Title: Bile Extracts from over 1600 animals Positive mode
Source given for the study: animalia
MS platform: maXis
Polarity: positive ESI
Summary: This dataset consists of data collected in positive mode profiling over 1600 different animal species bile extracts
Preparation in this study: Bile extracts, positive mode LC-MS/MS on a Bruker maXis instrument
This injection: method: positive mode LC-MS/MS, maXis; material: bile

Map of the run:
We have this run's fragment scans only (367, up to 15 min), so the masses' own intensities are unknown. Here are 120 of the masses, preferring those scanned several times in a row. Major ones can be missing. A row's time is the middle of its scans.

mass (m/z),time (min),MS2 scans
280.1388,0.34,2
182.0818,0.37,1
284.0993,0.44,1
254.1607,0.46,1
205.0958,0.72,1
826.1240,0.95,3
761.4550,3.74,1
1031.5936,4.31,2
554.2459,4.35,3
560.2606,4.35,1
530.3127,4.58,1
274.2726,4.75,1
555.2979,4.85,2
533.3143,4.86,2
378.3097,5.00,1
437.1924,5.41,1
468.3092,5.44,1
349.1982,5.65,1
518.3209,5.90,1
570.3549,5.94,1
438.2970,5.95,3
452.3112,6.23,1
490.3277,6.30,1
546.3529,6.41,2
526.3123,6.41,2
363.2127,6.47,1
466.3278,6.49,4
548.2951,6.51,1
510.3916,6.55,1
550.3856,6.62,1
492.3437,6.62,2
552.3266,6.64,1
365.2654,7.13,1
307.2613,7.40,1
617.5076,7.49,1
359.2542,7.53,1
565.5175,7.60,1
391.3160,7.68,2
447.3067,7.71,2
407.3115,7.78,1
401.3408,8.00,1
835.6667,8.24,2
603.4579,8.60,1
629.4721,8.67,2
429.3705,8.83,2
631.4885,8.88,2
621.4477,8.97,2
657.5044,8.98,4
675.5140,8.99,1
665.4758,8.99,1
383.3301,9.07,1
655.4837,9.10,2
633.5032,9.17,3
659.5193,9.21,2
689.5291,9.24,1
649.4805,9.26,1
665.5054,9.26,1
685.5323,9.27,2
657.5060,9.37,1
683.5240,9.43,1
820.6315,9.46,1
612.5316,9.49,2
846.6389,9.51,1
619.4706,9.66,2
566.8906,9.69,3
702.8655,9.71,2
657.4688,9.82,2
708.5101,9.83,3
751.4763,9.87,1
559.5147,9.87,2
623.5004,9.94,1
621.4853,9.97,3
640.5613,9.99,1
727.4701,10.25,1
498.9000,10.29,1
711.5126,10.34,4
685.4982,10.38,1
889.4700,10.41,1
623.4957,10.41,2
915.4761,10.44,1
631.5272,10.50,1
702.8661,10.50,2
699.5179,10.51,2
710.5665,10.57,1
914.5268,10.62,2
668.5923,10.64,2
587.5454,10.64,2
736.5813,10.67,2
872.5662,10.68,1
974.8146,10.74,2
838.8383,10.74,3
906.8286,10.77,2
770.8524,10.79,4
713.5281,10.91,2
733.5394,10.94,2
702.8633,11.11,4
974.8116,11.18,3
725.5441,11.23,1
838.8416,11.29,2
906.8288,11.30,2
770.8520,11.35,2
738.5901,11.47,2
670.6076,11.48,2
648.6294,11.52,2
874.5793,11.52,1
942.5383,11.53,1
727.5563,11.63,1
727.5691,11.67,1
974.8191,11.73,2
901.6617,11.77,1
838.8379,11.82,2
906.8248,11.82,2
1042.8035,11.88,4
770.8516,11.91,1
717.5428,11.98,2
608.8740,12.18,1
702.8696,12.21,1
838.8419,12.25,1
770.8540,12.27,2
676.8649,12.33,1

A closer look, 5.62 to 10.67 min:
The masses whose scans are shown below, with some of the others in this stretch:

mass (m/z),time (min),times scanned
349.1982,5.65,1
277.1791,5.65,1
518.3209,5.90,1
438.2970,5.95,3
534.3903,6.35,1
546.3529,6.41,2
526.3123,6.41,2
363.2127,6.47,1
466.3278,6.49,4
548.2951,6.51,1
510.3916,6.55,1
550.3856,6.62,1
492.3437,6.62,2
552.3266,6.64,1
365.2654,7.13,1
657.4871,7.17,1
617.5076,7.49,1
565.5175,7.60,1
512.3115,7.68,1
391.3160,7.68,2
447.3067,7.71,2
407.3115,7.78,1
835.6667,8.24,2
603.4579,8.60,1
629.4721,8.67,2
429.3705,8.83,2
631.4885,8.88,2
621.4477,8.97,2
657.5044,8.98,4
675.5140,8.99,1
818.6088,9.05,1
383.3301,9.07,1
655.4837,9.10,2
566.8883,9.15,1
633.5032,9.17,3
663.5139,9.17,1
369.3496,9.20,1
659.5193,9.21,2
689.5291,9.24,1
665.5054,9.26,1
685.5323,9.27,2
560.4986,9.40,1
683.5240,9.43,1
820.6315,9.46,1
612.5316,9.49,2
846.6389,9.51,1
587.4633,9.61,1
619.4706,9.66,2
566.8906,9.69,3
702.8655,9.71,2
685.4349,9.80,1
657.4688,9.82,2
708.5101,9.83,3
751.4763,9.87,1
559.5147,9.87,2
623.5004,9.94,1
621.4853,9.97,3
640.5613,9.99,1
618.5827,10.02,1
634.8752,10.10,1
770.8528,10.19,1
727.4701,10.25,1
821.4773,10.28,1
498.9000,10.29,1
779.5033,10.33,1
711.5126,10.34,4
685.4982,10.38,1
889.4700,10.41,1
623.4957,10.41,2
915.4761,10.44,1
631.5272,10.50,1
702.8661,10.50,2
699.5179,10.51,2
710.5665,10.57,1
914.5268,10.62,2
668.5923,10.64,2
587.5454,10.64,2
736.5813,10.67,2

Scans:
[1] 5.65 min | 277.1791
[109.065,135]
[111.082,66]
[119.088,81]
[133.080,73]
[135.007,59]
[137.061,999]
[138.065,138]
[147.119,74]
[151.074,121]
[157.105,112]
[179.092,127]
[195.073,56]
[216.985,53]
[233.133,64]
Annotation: C17H25O3+; most likely C17H24O3 as [M+H]+. No structure assigned.

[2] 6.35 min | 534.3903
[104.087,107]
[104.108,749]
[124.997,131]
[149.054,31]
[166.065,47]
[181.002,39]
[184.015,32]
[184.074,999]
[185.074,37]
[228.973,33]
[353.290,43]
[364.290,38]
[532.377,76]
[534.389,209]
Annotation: C28H57NO6P+; most likely C28H56NO6P as [M+H]+. No structure assigned. (p = 0.92).
Peaks:
534.389: C28H57NO6P+ (precursor)
166.065: C12H8N+
104.108: C5H14NO+

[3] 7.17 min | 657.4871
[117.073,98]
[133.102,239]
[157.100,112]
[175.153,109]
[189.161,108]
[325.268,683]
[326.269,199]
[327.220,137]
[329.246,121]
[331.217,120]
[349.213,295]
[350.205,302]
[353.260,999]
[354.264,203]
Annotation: Best ion formula, uncertain: C44H65O4+. This ion alone may not settle the call. Much of the strong signal is not assigned to this ion.

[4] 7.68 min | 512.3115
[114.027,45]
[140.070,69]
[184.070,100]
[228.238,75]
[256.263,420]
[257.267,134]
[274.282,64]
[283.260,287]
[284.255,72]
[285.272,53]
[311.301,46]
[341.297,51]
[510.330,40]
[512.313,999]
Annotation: No confident match or formula.

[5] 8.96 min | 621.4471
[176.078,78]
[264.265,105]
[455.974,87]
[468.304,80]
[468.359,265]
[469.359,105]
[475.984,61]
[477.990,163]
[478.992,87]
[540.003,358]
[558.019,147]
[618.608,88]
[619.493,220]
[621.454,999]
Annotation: Best ion formula, uncertain: C38H62NaO5+. This ion alone may not settle the call.

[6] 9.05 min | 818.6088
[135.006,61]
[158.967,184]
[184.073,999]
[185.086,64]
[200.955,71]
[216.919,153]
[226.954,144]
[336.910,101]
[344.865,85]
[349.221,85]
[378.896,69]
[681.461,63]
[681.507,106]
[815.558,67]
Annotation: A weak lead: PC O-40:7, C48H84NO7P, [M+H]+. (p = 0.56).
Peaks:
184.073: C5H15NO4P+
158.967: CH4O7P+

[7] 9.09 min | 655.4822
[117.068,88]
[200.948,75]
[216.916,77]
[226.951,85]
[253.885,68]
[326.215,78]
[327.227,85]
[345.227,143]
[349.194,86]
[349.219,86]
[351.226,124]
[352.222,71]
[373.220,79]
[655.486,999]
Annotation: Best ion formula, uncertain: C39H68NaO6+. A better scan would help confirm this.

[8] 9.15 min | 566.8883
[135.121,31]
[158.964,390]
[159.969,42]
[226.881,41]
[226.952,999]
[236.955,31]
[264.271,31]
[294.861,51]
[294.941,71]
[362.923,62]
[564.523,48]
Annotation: Likely salt cluster ion. (p = 0.80)

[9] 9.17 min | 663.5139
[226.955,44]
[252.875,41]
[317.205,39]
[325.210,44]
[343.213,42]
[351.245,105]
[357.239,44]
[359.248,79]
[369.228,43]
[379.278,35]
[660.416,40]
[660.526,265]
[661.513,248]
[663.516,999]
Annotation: Best ion formula, uncertain: C38H72NaO7+. This ion alone may not settle the call.

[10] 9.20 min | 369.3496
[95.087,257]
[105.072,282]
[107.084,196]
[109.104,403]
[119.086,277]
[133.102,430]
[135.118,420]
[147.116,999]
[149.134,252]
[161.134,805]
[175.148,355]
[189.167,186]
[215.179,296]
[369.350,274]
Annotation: C27H45+; most likely C27H48O2 as [M+H-2H2O]+. No structure assigned. (p = 0.83).
Peaks:
369.350: C27H45+ (precursor)
215.179: C16H23+
175.148: C13H19+
147.116: C11H15+
135.118: C10H15+
133.102: C10H13+
119.086: C9H11+
107.084: C8H11+
Structure candidates for C27H48O2 [M+H-2H2O]+, most likely first:
5-beta-cholestan-3-beta,6-beta-diol, CC(C)CCCC(C)C1CCC2C3CC(O)C4CC(O)CCC4(C)C3CCC12C, p=13%
CC(C)CCCC(C)C1CCC2C3CCC4CC(O)CC(O)C4(C)C3CCC12C, p=6%
5beta-cholestane-3alpha,7alpha-diol, CC(C)CCCC(C)C1CCC2C3C(O)CC4CC(O)CCC4(C)C3CCC12C, p=5%
5alpha-Hydroxycholesterol, CC(C)CCCC(C)C1CCC2C3CCC4(O)CC(O)CCC4(C)C3CCC12C, p=5%
something else, p=71%

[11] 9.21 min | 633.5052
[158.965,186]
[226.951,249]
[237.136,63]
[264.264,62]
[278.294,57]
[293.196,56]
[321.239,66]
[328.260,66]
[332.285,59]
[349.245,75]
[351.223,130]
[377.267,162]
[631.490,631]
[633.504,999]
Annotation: Composition C37H70NaO6+; not identified further. A better scan would help confirm this.

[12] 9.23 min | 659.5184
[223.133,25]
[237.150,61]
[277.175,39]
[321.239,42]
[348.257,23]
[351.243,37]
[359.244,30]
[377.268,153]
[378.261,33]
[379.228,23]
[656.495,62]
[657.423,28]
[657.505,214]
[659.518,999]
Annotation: Best ion formula, uncertain: C39H72NaO6+. A better scan would help confirm this.

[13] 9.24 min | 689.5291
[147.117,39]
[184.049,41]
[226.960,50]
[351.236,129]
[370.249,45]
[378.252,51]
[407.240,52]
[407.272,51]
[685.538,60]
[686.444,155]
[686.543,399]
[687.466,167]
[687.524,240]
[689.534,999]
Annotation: Best ion formula, uncertain: C40H74NaO7+. A better scan would help confirm this.

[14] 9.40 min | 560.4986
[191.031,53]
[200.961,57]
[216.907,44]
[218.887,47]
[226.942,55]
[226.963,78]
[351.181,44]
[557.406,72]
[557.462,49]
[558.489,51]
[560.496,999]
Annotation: Composition C34H67NNaO3+; not identified further. This ion alone may not settle the call.

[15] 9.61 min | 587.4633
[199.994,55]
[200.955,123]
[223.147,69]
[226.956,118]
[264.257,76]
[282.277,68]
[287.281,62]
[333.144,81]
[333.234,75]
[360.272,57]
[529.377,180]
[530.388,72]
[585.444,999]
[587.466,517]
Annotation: Composition C35H64NaO5+; not identified further. A better scan would help confirm this.

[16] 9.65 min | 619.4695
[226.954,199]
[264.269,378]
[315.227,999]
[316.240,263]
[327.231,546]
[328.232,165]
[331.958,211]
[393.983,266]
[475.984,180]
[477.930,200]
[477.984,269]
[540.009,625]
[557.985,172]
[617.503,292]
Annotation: No confident match or formula.

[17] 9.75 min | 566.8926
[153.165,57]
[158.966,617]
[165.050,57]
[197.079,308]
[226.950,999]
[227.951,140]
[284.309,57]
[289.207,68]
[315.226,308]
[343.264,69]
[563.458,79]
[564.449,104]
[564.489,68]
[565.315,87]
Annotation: Likely salt cluster ion. (p = 0.86)

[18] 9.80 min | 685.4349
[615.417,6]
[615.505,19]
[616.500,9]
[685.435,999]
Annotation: Best ion formula, uncertain: C42H63NaO4P+. This ion alone may not settle the call.

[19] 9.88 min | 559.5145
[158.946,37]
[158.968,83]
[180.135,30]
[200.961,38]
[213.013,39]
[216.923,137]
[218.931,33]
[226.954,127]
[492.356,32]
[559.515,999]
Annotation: Likely inorganic or metal-containing ion. (p = 0.80)

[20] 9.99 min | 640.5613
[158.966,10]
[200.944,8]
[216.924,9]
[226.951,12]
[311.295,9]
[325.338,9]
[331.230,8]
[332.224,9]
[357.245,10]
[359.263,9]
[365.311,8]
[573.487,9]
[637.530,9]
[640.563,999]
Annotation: Best ion formula, uncertain: C40H75NNaO3+. This ion alone may not settle the call.

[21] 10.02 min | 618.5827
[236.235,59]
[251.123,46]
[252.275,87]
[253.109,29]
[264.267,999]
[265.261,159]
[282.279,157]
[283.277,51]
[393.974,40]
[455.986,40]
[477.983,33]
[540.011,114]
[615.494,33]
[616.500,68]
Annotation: ceramide; Cer 18:1;O2/22:2; C40H75NO3; [M+H]+.
Peaks:
282.279: C18H36NO+
264.267: C18H34N+
236.235: C16H30N+

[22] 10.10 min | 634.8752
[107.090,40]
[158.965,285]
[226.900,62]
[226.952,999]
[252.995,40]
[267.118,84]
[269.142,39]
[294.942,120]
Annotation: Likely salt cluster ion. (p = 0.80)

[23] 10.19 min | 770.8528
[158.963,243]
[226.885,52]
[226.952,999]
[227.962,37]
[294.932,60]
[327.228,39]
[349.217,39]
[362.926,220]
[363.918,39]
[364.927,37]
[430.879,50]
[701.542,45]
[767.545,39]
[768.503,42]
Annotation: Likely salt cluster ion. (p = 0.90)

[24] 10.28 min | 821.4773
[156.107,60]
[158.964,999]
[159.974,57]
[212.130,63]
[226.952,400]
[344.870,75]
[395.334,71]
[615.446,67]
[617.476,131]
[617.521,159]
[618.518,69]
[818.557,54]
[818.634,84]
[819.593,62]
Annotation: Best ion formula, uncertain: C36H78NaO14P2+. What was isolated is the M+2 isotope of that ion.

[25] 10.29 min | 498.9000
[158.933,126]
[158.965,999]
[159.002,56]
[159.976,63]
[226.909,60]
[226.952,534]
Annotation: Likely salt cluster ion. (p = 0.80)

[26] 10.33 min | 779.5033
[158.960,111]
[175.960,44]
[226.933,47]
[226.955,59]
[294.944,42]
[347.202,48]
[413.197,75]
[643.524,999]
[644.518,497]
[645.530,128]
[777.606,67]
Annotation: Best ion formula, uncertain: C42H77KO8P+. This ion alone may not settle the call. (p = 0.57).
Peaks:
347.202: C24H27O2+
226.933: C2H5KO8P+
158.960: C3H5KO3P+

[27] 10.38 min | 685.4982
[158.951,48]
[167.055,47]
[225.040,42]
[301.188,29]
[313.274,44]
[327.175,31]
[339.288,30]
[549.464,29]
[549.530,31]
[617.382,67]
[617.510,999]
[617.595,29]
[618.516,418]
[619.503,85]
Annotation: Likely inorganic or metal-containing ion. (p = 0.80)

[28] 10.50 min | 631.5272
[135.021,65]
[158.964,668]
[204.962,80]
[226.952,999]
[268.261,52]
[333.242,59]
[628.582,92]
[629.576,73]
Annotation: Likely inorganic or metal-containing ion. A better scan would help confirm this. (p = 0.78)

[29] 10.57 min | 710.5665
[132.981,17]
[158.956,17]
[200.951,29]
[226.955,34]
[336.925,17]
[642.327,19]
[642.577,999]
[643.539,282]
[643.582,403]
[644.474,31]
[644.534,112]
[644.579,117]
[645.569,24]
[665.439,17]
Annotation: Best ion formula, uncertain: C43H77NNaO5+. This ion alone may not settle the call. (p = 0.63)

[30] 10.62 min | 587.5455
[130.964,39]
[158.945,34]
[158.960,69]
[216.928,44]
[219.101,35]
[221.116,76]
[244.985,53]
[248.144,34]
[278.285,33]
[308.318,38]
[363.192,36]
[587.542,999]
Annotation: Likely inorganic or metal-containing ion. A better scan would help confirm this. (p = 0.78)

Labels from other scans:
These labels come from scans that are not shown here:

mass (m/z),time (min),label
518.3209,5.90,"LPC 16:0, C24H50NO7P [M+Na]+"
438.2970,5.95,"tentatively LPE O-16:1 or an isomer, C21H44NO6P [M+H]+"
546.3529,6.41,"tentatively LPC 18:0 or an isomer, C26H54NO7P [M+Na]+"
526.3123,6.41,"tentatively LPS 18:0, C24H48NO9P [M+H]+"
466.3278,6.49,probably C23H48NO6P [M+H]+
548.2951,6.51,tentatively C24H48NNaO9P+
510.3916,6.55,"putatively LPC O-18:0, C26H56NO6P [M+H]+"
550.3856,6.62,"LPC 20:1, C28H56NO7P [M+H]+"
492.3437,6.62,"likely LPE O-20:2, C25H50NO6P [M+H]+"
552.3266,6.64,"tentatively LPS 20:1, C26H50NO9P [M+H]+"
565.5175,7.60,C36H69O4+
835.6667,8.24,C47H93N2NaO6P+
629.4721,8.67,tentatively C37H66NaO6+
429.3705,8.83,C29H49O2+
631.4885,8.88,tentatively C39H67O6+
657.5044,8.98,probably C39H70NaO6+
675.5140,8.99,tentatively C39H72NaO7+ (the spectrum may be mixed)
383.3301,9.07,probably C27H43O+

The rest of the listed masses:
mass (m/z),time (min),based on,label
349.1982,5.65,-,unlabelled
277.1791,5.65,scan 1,probably C17H24O3 [M+H]+
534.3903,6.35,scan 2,probably C28H56NO6P [M+H]+
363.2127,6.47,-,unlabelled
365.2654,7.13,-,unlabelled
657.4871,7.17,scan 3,tentatively C44H65O4+ (the spectrum may be mixed)
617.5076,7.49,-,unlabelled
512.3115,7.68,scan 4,unlabelled
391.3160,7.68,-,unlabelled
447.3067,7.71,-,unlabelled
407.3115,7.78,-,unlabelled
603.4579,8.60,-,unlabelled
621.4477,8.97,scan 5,tentatively C38H62NaO5+
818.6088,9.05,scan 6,"tentatively PC O-40:7, C48H84NO7P [M+H]+"
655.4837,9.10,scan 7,tentatively C39H68NaO6+
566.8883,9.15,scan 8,probably a salt cluster ion
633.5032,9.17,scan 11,probably C37H70NaO6+
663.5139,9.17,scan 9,tentatively C38H72NaO7+
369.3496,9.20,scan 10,probably C27H48O2 [M+H-2H2O]+
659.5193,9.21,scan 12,tentatively C39H72NaO6+
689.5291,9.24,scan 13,tentatively C40H74NaO7+
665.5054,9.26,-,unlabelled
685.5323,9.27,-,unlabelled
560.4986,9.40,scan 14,probably C34H67NNaO3+
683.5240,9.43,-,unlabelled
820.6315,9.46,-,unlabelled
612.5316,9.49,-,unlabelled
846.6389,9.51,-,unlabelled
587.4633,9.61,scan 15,probably C35H64NaO5+
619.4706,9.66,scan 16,unlabelled
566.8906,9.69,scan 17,probably a salt cluster ion
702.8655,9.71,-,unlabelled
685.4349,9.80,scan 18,tentatively C42H63NaO4P+
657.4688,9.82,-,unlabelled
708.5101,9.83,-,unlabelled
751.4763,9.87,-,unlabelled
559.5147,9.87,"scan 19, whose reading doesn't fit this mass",unlabelled
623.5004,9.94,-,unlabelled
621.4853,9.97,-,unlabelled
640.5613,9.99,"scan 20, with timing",probably [M+Na]+ of the molecule that gives 618.5827 (Cer 18:1;O2/22:2)
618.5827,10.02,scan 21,"Cer 18:1;O2/22:2, C40H75NO3 [M+H]+"
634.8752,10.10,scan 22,probably a salt cluster ion
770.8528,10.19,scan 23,probably a salt cluster ion
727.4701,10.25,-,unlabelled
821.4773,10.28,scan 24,perhaps an isotope peak of C36H78NaO14P2+
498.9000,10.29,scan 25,probably a salt cluster ion
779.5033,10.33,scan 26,tentatively C42H77KO8P+
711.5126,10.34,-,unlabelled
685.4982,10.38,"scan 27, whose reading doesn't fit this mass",unlabelled
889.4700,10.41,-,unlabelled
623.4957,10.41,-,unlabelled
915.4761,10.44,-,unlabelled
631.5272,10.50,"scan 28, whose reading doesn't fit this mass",unlabelled
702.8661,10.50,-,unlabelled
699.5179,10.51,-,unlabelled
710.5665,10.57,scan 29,tentatively C43H77NNaO5+
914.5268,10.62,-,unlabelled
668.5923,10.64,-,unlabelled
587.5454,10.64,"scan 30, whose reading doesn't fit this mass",unlabelled
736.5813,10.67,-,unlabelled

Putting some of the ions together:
- At 10.02 min, 2 masses probably come from one molecule, Cer 18:1;O2/22:2 (C40H75NO3): 618.5827 [M+H]+ and 640.5613 [M+Na]+.